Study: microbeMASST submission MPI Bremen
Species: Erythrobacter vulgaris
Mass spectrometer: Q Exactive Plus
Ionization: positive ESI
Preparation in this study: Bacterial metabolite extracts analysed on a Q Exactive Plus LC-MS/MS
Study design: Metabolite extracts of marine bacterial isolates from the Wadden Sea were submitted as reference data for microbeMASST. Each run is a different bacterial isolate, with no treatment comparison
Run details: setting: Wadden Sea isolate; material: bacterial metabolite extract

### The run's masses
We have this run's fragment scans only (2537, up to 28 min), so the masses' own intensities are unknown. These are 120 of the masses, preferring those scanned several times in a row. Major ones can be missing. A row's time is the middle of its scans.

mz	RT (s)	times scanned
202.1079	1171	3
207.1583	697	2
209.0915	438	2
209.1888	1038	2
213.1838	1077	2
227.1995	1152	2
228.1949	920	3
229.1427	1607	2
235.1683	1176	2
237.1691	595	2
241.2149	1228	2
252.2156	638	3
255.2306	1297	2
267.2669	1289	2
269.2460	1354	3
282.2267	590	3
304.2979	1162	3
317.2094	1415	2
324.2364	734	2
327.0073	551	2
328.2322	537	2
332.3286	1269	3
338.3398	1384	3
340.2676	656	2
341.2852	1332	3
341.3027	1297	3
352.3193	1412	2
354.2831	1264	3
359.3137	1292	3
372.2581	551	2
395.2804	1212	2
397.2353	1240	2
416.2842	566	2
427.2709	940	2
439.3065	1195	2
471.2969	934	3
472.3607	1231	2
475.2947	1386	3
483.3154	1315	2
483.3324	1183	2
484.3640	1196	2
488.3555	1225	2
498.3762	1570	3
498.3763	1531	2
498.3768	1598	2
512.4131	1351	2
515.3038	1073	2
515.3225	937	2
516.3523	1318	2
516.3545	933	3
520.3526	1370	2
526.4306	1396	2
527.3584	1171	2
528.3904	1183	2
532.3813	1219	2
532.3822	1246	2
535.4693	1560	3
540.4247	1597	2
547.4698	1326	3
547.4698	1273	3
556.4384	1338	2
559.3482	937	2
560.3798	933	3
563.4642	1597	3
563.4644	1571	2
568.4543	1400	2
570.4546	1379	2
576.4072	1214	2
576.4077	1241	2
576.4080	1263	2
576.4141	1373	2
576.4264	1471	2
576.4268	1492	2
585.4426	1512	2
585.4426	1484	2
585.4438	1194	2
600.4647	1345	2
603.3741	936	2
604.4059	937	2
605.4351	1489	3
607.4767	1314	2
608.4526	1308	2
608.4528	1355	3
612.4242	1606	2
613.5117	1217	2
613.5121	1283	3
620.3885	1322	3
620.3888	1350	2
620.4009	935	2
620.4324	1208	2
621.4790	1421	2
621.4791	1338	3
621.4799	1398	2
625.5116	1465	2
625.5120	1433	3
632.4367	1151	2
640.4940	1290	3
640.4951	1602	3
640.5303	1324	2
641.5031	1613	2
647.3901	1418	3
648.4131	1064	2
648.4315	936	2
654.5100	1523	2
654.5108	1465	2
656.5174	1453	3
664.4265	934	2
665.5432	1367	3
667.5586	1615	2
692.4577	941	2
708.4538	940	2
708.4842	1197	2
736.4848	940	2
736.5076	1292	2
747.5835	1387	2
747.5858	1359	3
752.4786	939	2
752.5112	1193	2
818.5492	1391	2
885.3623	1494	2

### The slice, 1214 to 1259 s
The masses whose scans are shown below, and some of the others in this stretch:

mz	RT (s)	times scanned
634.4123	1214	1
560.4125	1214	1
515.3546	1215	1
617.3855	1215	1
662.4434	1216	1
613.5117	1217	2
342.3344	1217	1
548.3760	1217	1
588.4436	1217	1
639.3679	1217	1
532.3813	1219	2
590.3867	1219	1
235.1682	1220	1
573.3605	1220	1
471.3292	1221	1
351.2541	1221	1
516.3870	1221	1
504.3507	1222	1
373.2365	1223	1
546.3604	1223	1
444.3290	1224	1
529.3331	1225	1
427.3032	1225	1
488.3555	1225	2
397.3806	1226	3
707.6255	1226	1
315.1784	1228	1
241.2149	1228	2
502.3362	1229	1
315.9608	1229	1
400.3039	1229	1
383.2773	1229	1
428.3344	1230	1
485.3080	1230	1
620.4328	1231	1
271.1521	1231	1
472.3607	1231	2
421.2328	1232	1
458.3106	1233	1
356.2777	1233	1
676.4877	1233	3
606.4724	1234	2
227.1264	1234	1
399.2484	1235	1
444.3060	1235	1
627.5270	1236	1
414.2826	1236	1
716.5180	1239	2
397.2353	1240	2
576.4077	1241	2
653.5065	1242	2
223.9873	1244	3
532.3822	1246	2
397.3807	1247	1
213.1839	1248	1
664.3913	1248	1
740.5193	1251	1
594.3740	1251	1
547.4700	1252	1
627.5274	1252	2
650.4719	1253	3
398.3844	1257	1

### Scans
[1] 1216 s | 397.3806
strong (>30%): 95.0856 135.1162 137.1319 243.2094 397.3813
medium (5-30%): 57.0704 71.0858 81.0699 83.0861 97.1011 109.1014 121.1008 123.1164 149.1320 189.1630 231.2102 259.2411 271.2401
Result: Ion formula C29H49+; adduct and structure open.
Annotated peaks: 57.0704 C4H9+; 71.0858 C5H11+; 81.0699 C6H9+; 83.0861 C6H11+; 95.0856 C7H11+; 97.1011 C7H13+; 109.1014 C8H13+; 121.1008 C9H13+; 123.1164 C9H15+; 135.1162 C10H15+; 137.1319 C10H17+; 149.1320 C11H17+; 189.1630 C14H21+; 231.2102 C17H27+; 243.2094 C18H27+; 259.2411 C19H31+; 397.3813 C29H49+ (precursor)

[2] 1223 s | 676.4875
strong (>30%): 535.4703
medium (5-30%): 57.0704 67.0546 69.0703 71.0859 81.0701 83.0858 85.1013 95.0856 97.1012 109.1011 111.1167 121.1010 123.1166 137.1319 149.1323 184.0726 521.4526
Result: Ion formula C36H71NO8P+; adduct and structure open.
Annotated peaks: 57.0704 C4H9+; 67.0546 C5H7+; 69.0703 C5H9+; 71.0859 C5H11+; 81.0701 C6H9+; 83.0858 C6H11+; 85.1013 C6H13+; 95.0856 C7H11+; 97.1012 C7H13+; 109.1011 C8H13+; 111.1167 C8H15+; 121.1010 C9H13+; 123.1166 C9H15+; 137.1319 C10H17+; 149.1323 C11H17+; 184.0726 C5H15NO4P+; 535.4703 C34H63O4+

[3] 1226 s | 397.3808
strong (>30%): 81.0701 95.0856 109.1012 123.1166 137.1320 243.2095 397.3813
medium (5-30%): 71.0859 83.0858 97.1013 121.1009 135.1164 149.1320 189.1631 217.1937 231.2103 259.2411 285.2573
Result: Ion formula C29H49+; adduct and structure open.
Annotated peaks: 71.0859 C5H11+; 81.0701 C6H9+; 83.0858 C6H11+; 95.0856 C7H11+; 97.1013 C7H13+; 109.1012 C8H13+; 121.1009 C9H13+; 123.1166 C9H15+; 135.1164 C10H15+; 137.1320 C10H17+; 149.1320 C11H17+; 189.1631 C14H21+; 217.1937 C16H25+; 231.2103 C17H27+; 243.2095 C18H27+; 259.2411 C19H31+; 285.2573 C21H33+; 397.3813 C29H49+ (precursor)

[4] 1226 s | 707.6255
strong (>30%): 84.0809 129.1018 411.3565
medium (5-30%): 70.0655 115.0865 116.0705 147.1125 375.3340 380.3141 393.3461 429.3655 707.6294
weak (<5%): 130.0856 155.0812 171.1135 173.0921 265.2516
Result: Best ion formula, uncertain: C43H83N2O5+.
Annotated peaks: 70.0655 C4H8N+; 84.0809 C5H10N+; 115.0865 C5H11N2O+; 116.0705 C5H10NO2+; 129.1018 C6H13N2O+; 147.1125 C6H15N2O2+; 380.3141 C23H42NO3+; 393.3461 C24H45N2O2+; 411.3565 C24H47N2O3+; 707.6294 C43H83N2O5+ (precursor)

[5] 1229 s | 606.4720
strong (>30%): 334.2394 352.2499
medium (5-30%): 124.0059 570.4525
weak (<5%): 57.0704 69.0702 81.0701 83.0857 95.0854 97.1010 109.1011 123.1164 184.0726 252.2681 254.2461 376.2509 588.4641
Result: Likely formula C33H67NO6S ([M+H]+, ion C33H68NO6S+).
Ranked candidates for C33H67NO6S [M+H]+: CC(C)CCCCCCCCCCCC(O)C(=O)NC(CS(=O)(=O)O)C(O)CCCCCCCCCCCC(C)C (in silico): 0.07; CCCCCCCCCCCCCCC(O)C(=O)NC(CS(=O)(=O)O)C(O)CCCCCCCCCCCCCC: 0.04; none of these: 0.89
Annotated peaks: 124.0059 C2H6NO3S+; 334.2394 C17H36NO3S+; 352.2499 C17H38NO4S+; 570.4525 C33H64NO4S+; 588.4641 C33H66NO5S+

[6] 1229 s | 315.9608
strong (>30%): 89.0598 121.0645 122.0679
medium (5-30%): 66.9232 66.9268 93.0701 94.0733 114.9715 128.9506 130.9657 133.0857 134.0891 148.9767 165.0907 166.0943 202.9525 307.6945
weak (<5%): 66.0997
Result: By mass alone: 93.0701 C7H9+, 89.0598 C4H9O2+. Formula: undetermined. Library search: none.

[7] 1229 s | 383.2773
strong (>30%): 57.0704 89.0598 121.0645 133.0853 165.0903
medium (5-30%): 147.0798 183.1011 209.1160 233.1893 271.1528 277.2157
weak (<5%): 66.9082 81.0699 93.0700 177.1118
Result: Likely Triton X-45(n=4), CC(C)(C)CC(C)(C)c1ccc(OCCOCCOCCOCCO)cc1 (C22H38O5, [M+H]+).
Ranked candidates for C22H38O5 [M+H]+: Triton X-45(n=4), CC(C)(C)CC(C)(C)c1ccc(OCCOCCOCCOCCO)cc1: 0.77; none of these: 0.23
Annotated peaks: 57.0704 C4H9+; 93.0700 C7H9+; 121.0645 C8H9O+; 147.0798 C10H11O+; 165.0903 C10H13O2+; 183.1011 C10H15O3+; 209.1160 C12H17O3+; 233.1893 C16H25O+; 271.1528 C14H23O5+; 277.2157 C18H29O2+

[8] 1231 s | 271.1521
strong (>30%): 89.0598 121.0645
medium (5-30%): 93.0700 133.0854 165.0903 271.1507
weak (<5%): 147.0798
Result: Ion formula C14H23O5+; adduct and structure open. May be an in-source fragment.
Annotated peaks: 89.0598 C4H9O2+; 93.0700 C7H9+; 121.0645 C8H9O+; 133.0854 C6H13O3+; 147.0798 C10H11O+; 165.0903 C10H13O2+; 271.1507 C14H23O5+ (precursor)

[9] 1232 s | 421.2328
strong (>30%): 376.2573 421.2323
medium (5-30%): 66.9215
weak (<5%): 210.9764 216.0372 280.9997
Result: Appears at about the same time as scan 7, and together they fit one molecule, C22H38O5, as [M+H]+ there and [M+K]+ here. So this ion is probably C22H38KO5+.

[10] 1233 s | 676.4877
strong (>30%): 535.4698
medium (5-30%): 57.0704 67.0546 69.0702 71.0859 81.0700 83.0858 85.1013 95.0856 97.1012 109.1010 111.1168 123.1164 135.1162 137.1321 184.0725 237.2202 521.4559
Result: Ion formula C36H71NO8P+; adduct and structure open.
Annotated peaks: 57.0704 C4H9+; 67.0546 C5H7+; 69.0702 C5H9+; 71.0859 C5H11+; 81.0700 C6H9+; 83.0858 C6H11+; 85.1013 C6H13+; 95.0856 C7H11+; 97.1012 C7H13+; 109.1010 C8H13+; 111.1168 C8H15+; 123.1164 C9H15+; 135.1162 C10H15+; 137.1321 C10H17+; 184.0725 C5H15NO4P+; 237.2202 C16H29O+; 521.4559 C33H61O4+; 535.4698 C34H63O4+

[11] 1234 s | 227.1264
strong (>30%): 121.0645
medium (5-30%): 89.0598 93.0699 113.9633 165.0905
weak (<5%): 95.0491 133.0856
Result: Ion formula C12H19O4+; adduct and structure open. Class: Phenol ethers.
Annotated peaks: 89.0598 C4H9O2+; 93.0699 C7H9+; 121.0645 C8H9O+; 165.0905 C10H13O2+

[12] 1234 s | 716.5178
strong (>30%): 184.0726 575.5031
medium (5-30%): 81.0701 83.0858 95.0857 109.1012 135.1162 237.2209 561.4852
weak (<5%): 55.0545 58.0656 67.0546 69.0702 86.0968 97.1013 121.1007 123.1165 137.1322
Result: Ion formula C39H75NO8P+; adduct and structure open.
Annotated peaks: 69.0702 C5H9+; 81.0701 C6H9+; 83.0858 C6H11+; 86.0968 C5H12N+; 95.0857 C7H11+; 97.1013 C7H13+; 109.1012 C8H13+; 135.1162 C10H15+; 184.0726 C5H15NO4P+; 237.2209 C16H29O+; 561.4852 C36H65O4+; 575.5031 C37H67O4+

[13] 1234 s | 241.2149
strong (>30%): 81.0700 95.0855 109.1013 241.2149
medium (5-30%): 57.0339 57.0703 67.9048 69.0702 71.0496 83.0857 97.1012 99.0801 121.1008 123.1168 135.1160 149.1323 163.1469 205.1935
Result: Ion formula C15H29O2+; adduct and structure open.
Annotated peaks: 57.0339 C3H5O+; 57.0703 C4H9+; 69.0702 C5H9+; 71.0496 C4H7O+; 81.0700 C6H9+; 83.0857 C6H11+; 95.0855 C7H11+; 97.1012 C7H13+; 99.0801 C6H11O+; 109.1013 C8H13+; 121.1008 C9H13+; 123.1168 C9H15+; 163.1469 C12H19+; 241.2149 C15H29O2+ (precursor)

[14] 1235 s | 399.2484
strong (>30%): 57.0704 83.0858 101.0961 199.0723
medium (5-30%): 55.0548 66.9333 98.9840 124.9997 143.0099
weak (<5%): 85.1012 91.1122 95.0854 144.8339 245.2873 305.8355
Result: Level 2: Tri(butoxyethyl)phosphate | C18H39O7P | [M+H]+ | CCCCOCCOP(=O)(OCCOCCCC)OCCOCCCC No standard was run, so an isomer is possible.
Annotated peaks: 55.0548 C4H7+; 57.0704 C4H9+; 83.0858 C6H11+; 98.9840 H4O4P+; 101.0961 C6H13O+; 124.9997 C2H6O4P+; 143.0099 C2H8O5P+; 199.0723 C6H16O5P+

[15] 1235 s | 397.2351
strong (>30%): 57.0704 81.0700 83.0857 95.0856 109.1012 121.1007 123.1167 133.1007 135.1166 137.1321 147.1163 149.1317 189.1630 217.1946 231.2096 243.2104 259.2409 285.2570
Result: Best ion formula, uncertain: C25H33O4+.
Annotated peaks: 57.0704 C4H9+; 81.0700 C6H9+; 83.0857 C6H11+; 95.0856 C7H11+; 109.1012 C8H13+; 121.1007 C9H13+; 123.1167 C9H15+; 133.1007 C10H13+; 135.1166 C10H15+; 137.1321 C10H17+; 147.1163 C11H15+; 149.1317 C11H17+; 189.1630 C14H21+; 217.1946 C16H25+; 231.2096 C17H27+; 243.2104 C18H27+

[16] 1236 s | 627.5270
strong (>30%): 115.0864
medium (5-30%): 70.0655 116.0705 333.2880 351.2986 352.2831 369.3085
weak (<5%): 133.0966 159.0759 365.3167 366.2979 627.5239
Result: Likely formula C36H70N2O6 ([M+H]+, ion C36H71N2O6+). Class: Carboxylic acids and derivatives.
Annotated peaks: 70.0655 C4H8N+; 115.0864 C5H11N2O+; 116.0705 C5H10NO2+; 351.2986 C21H39N2O2+; 352.2831 C21H38NO3+; 627.5239 C36H71N2O6+ (precursor)

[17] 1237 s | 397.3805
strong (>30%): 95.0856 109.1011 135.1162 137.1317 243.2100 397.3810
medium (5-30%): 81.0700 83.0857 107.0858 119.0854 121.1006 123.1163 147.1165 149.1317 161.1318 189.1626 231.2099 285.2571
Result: Ion formula C29H49+; adduct and structure open.
Annotated peaks: 81.0700 C6H9+; 83.0857 C6H11+; 95.0856 C7H11+; 107.0858 C8H11+; 109.1011 C8H13+; 119.0854 C9H11+; 121.1006 C9H13+; 123.1163 C9H15+; 135.1162 C10H15+; 137.1317 C10H17+; 147.1165 C11H15+; 149.1317 C11H17+; 161.1318 C12H17+; 189.1626 C14H21+; 231.2099 C17H27+; 243.2100 C18H27+; 285.2571 C21H33+; 397.3810 C29H49+ (precursor)

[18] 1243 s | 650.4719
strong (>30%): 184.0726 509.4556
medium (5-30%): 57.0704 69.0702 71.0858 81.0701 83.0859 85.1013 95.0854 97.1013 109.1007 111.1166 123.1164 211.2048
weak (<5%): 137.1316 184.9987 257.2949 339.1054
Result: Ion formula C34H69NO8P+; adduct and structure open. Class: Glycerophospholipids.
Annotated peaks: 57.0704 C4H9+; 69.0702 C5H9+; 71.0858 C5H11+; 81.0701 C6H9+; 83.0859 C6H11+; 85.1013 C6H13+; 95.0854 C7H11+; 97.1013 C7H13+; 109.1007 C8H13+; 111.1166 C8H15+; 123.1164 C9H15+; 137.1316 C10H17+; 184.0726 C5H15NO4P+; 211.2048 C14H27O+; 509.4556 C32H61O4+

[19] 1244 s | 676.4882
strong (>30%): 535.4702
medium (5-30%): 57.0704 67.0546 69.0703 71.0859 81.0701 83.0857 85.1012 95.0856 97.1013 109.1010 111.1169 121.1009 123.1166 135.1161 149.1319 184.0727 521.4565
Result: Ion formula C36H71NO8P+; adduct and structure open. Class: Glycerophospholipids.
Annotated peaks: 57.0704 C4H9+; 67.0546 C5H7+; 69.0703 C5H9+; 71.0859 C5H11+; 81.0701 C6H9+; 83.0857 C6H11+; 85.1012 C6H13+; 95.0856 C7H11+; 97.1013 C7H13+; 109.1010 C8H13+; 111.1169 C8H15+; 121.1009 C9H13+; 123.1166 C9H15+; 135.1161 C10H15+; 149.1319 C11H17+; 184.0727 C5H15NO4P+; 521.4565 C33H61O4+; 535.4702 C34H63O4+

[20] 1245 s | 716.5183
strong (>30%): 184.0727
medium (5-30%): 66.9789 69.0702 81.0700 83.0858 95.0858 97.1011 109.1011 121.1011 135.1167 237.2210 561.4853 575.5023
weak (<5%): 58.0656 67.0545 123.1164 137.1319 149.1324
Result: Ion formula C39H75NO8P+; adduct and structure open. Class: Glycerophospholipids.
Annotated peaks: 69.0702 C5H9+; 81.0700 C6H9+; 83.0858 C6H11+; 95.0858 C7H11+; 97.1011 C7H13+; 109.1011 C8H13+; 121.1011 C9H13+; 135.1167 C10H15+; 184.0727 C5H15NO4P+; 237.2210 C16H29O+; 561.4853 C36H65O4+; 575.5023 C37H67O4+

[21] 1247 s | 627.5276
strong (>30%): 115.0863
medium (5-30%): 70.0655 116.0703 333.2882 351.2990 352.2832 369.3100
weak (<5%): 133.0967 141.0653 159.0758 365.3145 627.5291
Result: Likely formula C36H70N2O6 ([M+H]+, ion C36H71N2O6+).
Annotated peaks: 70.0655 C4H8N+; 115.0863 C5H11N2O+; 116.0703 C5H10NO2+; 333.2882 C21H37N2O+; 351.2990 C21H39N2O2+; 352.2832 C21H38NO3+; 369.3100 C21H41N2O3+; 627.5291 C36H71N2O6+ (precursor)

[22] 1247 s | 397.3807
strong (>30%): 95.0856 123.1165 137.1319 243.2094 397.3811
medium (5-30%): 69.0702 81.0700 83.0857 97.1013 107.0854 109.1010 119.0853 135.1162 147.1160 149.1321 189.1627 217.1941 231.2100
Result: Ion formula C29H49+; adduct and structure open.
Annotated peaks: 69.0702 C5H9+; 81.0700 C6H9+; 83.0857 C6H11+; 95.0856 C7H11+; 97.1013 C7H13+; 107.0854 C8H11+; 109.1010 C8H13+; 119.0853 C9H11+; 123.1165 C9H15+; 135.1162 C10H15+; 137.1319 C10H17+; 147.1160 C11H15+; 149.1321 C11H17+; 189.1627 C14H21+; 217.1941 C16H25+; 231.2100 C17H27+; 243.2094 C18H27+; 397.3811 C29H49+ (precursor)

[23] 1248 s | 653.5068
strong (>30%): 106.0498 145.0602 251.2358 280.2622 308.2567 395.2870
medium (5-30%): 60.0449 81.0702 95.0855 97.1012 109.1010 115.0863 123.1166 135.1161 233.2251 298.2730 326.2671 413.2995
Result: [M+H]+ of C37H68N2O7; a weak lead is CCCCCC=CCCCCCCCC(=O)OC(CCCCCCCC)CCCCCCCC(=O)NCC(=O)NC(CO)C(=O)O or something close to it.
Annotated peaks: 60.0449 C2H6NO+; 81.0702 C6H9+; 95.0855 C7H11+; 97.1012 C7H13+; 106.0498 C3H8NO3+; 109.1010 C8H13+; 115.0863 C5H11N2O+; 123.1166 C9H15+; 135.1161 C10H15+; 145.0602 C5H9N2O3+; 233.2251 C17H29+; 251.2358 C17H31O+; 280.2622 C18H34NO+; 298.2730 C18H36NO2+; 308.2567 C19H34NO2+; 326.2671 C19H36NO3+; 413.2995 C22H41N2O5+

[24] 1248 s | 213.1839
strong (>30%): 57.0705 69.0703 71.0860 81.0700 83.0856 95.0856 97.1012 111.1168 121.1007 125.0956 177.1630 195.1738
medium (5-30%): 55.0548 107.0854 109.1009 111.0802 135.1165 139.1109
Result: Ion formula C13H25O2+; adduct and structure open.
Ranked candidates: 13-Hydroxytridecanoic acid, O=C(O)CCCCCCCCCCCCO as [M+H-H2O]+: 0.04; delta-Tridecalactone, CCCCCCCCC1CCCC(=O)O1 as [M+H]+: 0.04; 8-hydroxytridecanoic acid, CCCCCC(O)CCCCCCC(=O)O as [M+H-H2O]+: 0.03; none of these: 0.89
Annotated peaks: 55.0548 C4H7+; 57.0705 C4H9+; 69.0703 C5H9+; 71.0860 C5H11+; 81.0700 C6H9+; 83.0856 C6H11+; 95.0856 C7H11+; 97.1012 C7H13+; 107.0854 C8H11+; 109.1009 C8H13+; 111.0802 C7H11O+; 111.1168 C8H15+; 125.0956 C8H13O+; 135.1165 C10H15+; 139.1109 C9H15O+; 177.1630 C13H21+; 195.1738 C13H23O+

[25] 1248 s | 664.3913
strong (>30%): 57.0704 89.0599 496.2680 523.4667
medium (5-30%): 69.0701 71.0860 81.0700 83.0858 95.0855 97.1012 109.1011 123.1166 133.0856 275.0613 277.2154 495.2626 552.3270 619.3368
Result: Mass differences fit C2H7N to 619.3368. By mass alone: 133.0856 C6H13O3+, 123.1166 C9H15+, 109.1011 C8H13+, 97.1012 C7H13+, 95.0855 C7H11+, 89.0599 C4H9O2+, 83.0858 C6H11+, 81.0700 C6H9+, 71.0860 C5H11+, 69.0701 C5H9+, 57.0704 C4H9+. Formula: undetermined. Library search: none.

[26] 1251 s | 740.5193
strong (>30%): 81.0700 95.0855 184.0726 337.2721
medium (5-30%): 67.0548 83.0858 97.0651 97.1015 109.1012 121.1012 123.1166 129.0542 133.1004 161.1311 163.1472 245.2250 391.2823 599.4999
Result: Ion formula C41H75NO8P+; adduct and structure open. Class: Glycerophospholipids.
Annotated peaks: 67.0548 C5H7+; 81.0700 C6H9+; 83.0858 C6H11+; 95.0855 C7H11+; 97.0651 C6H9O+; 97.1015 C7H13+; 109.1012 C8H13+; 121.1012 C9H13+; 123.1166 C9H15+; 129.0542 C6H9O3+; 133.1004 C10H13+; 163.1472 C12H19+; 184.0726 C5H15NO4P+; 245.2250 C18H29+; 337.2721 C21H37O3+; 391.2823 C24H39O4+; 599.4999 C39H67O4+

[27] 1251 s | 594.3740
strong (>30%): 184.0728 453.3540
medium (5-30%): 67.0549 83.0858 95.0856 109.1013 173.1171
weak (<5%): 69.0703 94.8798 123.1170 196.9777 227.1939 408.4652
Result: Ion formula C29H57NO9P+; adduct and structure open. Class: Glycerophospholipids.
Annotated peaks: 67.0549 C5H7+; 83.0858 C6H11+; 95.0856 C7H11+; 109.1013 C8H13+; 173.1171 C9H17O3+; 184.0728 C5H15NO4P+

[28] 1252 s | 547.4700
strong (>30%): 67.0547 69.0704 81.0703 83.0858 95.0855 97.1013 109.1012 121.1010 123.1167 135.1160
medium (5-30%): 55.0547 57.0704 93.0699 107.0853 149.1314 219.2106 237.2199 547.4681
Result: Likely formula C35H64O5 ([M+H-H2O]+, ion C35H63O4+).
Annotated peaks: 55.0547 C4H7+; 57.0704 C4H9+; 67.0547 C5H7+; 69.0704 C5H9+; 81.0703 C6H9+; 83.0858 C6H11+; 93.0699 C7H9+; 95.0855 C7H11+; 97.1013 C7H13+; 107.0853 C8H11+; 109.1012 C8H13+; 121.1010 C9H13+; 123.1167 C9H15+; 135.1160 C10H15+; 149.1314 C11H17+; 219.2106 C16H27+; 547.4681 C35H63O4+ (precursor)

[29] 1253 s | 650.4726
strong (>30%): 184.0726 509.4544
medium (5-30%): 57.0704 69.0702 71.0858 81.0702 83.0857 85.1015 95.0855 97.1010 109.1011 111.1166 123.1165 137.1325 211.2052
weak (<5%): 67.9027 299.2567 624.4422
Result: Ion formula C34H69NO8P+; adduct and structure open.
Annotated peaks: 57.0704 C4H9+; 69.0702 C5H9+; 71.0858 C5H11+; 81.0702 C6H9+; 83.0857 C6H11+; 85.1015 C6H13+; 95.0855 C7H11+; 97.1010 C7H13+; 109.1011 C8H13+; 111.1166 C8H15+; 123.1165 C9H15+; 137.1325 C10H17+; 184.0726 C5H15NO4P+; 211.2052 C14H27O+; 299.2567 C18H35O3+; 509.4544 C32H61O4+

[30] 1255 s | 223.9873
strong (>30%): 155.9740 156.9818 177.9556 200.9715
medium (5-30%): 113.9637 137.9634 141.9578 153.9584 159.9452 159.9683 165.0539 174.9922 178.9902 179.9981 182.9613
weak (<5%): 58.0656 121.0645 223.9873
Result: Likely inorganic or metal-containing ion.

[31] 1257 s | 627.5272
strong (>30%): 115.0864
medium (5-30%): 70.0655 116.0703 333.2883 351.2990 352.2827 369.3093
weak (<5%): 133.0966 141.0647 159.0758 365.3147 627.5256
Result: Likely formula C36H70N2O6 ([M+H]+, ion C36H71N2O6+). Class: Carboxylic acids and derivatives.
Annotated peaks: 70.0655 C4H8N+; 115.0864 C5H11N2O+; 116.0703 C5H10NO2+; 333.2883 C21H37N2O+; 351.2990 C21H39N2O2+; 352.2827 C21H38NO3+; 369.3093 C21H41N2O3+; 627.5256 C36H71N2O6+ (precursor)

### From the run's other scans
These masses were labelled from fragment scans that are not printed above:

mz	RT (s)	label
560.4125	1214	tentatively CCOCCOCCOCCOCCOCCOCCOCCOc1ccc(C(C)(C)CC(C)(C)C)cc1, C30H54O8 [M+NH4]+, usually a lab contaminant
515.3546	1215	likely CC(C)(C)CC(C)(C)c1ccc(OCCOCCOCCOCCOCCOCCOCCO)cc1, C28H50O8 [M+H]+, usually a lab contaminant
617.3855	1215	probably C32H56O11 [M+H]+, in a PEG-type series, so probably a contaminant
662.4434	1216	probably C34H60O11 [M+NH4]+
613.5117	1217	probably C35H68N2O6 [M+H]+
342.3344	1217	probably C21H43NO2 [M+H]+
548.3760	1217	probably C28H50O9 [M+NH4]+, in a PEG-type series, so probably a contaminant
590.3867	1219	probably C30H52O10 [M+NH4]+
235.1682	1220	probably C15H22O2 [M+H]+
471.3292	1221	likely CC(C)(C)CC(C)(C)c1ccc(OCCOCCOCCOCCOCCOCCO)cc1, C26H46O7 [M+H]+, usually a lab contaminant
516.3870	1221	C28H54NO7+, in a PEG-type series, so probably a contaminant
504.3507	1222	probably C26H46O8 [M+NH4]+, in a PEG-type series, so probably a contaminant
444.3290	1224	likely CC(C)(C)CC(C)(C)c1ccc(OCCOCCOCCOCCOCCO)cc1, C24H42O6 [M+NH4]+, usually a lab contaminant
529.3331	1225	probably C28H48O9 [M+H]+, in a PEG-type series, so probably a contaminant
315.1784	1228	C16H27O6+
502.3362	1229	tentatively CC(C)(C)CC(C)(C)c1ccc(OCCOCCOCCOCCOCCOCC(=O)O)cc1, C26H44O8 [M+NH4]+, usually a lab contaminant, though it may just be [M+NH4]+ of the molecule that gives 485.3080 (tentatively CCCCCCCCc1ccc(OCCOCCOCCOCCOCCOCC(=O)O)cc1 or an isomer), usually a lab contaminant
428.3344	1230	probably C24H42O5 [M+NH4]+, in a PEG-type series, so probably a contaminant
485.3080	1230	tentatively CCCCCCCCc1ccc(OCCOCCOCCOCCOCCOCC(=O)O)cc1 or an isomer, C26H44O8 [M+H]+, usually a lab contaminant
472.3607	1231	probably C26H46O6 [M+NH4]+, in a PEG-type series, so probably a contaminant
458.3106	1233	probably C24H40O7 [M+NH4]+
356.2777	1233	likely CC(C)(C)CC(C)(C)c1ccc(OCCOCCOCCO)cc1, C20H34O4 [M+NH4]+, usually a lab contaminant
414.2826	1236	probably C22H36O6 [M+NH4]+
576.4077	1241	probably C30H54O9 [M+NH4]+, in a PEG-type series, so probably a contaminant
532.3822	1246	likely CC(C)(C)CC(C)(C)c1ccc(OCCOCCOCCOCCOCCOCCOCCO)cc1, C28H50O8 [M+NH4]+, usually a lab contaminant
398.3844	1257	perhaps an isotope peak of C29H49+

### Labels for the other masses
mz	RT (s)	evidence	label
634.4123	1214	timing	probably [M+NH4]+ of the molecule that gives 617.3855 (C32H56O11), in a PEG-type series, so probably a contaminant
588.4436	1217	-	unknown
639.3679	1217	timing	probably [M+Na]+ of the molecule that gives 617.3855 (C32H56O11), in a PEG-type series, so probably a contaminant
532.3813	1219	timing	probably [M+NH4]+ of the molecule that gives 515.3546 (C28H50O8), usually a lab contaminant
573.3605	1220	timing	probably [M+H]+ of the molecule that gives 590.3867 (C30H52O10)
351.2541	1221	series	likely a PEG-type polymer or detergent, in a series with steps of C2H4O
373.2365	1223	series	likely a PEG-type polymer or detergent, in a series with steps of C2H4O
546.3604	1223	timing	probably [M+NH4]+ of the molecule that gives 529.3331 (C28H48O9), in a PEG-type series, so probably a contaminant
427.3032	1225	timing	probably [M+H]+ of the molecule that gives 444.3290 (likely CC(C)(C)CC(C)(C)c1ccc(OCCOCCOCCOCCOCCO)cc1), usually a lab contaminant
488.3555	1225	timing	probably [M+NH4]+ of the molecule that gives 471.3292 (C26H46O7), usually a lab contaminant
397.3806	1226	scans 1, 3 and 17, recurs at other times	C29H49+ (perhaps background, or a peak's tail)
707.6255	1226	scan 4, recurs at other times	tentatively C43H83N2O5+ (perhaps background, or a peak's tail)
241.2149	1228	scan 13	C15H29O2+
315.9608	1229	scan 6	unknown
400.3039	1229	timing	probably [M+NH4]+ of the molecule that gives 383.2773 (likely Triton X-45(n=4)), usually a lab contaminant
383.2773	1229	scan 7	likely Triton X-45(n=4), C22H38O5 [M+H]+, usually a lab contaminant
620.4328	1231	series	likely a PEG-type polymer or detergent, in a series with steps of C2H4O
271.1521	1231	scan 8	C14H23O5+
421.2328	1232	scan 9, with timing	probably [M+K]+ of the molecule that gives 383.2773 (likely Triton X-45(n=4)), usually a lab contaminant
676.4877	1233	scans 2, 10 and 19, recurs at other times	C36H71NO8P+ (perhaps background, or a peak's tail)
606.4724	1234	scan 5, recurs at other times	probably C33H67NO6S [M+H]+ (perhaps background, or a peak's tail)
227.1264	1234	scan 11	C12H19O4+
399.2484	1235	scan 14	putatively Tri(butoxyethyl)phosphate, C18H39O7P [M+H]+, usually a lab contaminant
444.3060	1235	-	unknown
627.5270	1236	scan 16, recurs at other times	probably C36H70N2O6 [M+H]+ (perhaps background, or a peak's tail)
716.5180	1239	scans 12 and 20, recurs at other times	C39H75NO8P+ (perhaps background, or a peak's tail)
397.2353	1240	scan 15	tentatively C25H33O4+
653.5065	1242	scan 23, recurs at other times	tentatively CCCCCC=CCCCCCCCC(=O)OC(CCCCCCCC)CCCCCCCC(=O)NCC(=O)NC(CO)C(=O)O or an isomer, C37H68N2O7 [M+H]+ (perhaps background, or a peak's tail)
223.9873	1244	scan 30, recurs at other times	probably an inorganic or metal-containing ion (perhaps background, or a peak's tail)
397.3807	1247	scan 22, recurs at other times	C29H49+ (perhaps background, or a peak's tail)
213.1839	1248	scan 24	C13H25O2+
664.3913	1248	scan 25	unknown
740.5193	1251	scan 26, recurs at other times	C41H75NO8P+ (perhaps background, or a peak's tail)
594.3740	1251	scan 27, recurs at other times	C29H57NO9P+ (perhaps background, or a peak's tail)
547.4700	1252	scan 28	probably C35H64O5 [M+H-H2O]+
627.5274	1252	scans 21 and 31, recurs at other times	probably C36H70N2O6 [M+H]+ (perhaps background, or a peak's tail)
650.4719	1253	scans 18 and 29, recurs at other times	C34H69NO8P+ (perhaps background, or a peak's tail)

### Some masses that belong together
- At 1215 s, 2 masses probably come from one molecule, likely CC(C)(C)CC(C)(C)c1ccc(OCCOCCOCCOCCOCCOCCOCCO)cc1 (C28H50O8), usually a lab contaminant: 515.3546 [M+H]+ and 532.3813 [M+NH4]+.
- At 1215 s, 3 masses probably come from one molecule, C32H56O11, in a PEG-type series, so probably a contaminant: 617.3855 [M+H]+, 639.3679 [M+Na]+ and 634.4123 [M+NH4]+.
- At 1219 s, 2 masses probably come from one molecule, C30H52O10: 590.3867 [M+NH4]+ and 573.3605 [M+H]+.
- At 1221 s, 2 masses probably come from one molecule, likely CC(C)(C)CC(C)(C)c1ccc(OCCOCCOCCOCCOCCOCCO)cc1 (C26H46O7), usually a lab contaminant: 471.3292 [M+H]+ and 488.3555 [M+NH4]+.
- At 1224 s, 2 masses probably come from one molecule, likely CC(C)(C)CC(C)(C)c1ccc(OCCOCCOCCOCCOCCO)cc1 (C24H42O6), usually a lab contaminant: 444.3290 [M+NH4]+ and 427.3032 [M+H]+.
- At 1225 s, 2 masses probably come from one molecule, C28H48O9, in a PEG-type series, so probably a contaminant: 529.3331 [M+H]+ and 546.3604 [M+NH4]+.
- At 1229 s, 3 masses probably come from one molecule, likely Triton X-45(n=4) (C22H38O5), usually a lab contaminant: 383.2773 [M+H]+, 400.3039 [M+NH4]+ and 421.2328 [M+K]+.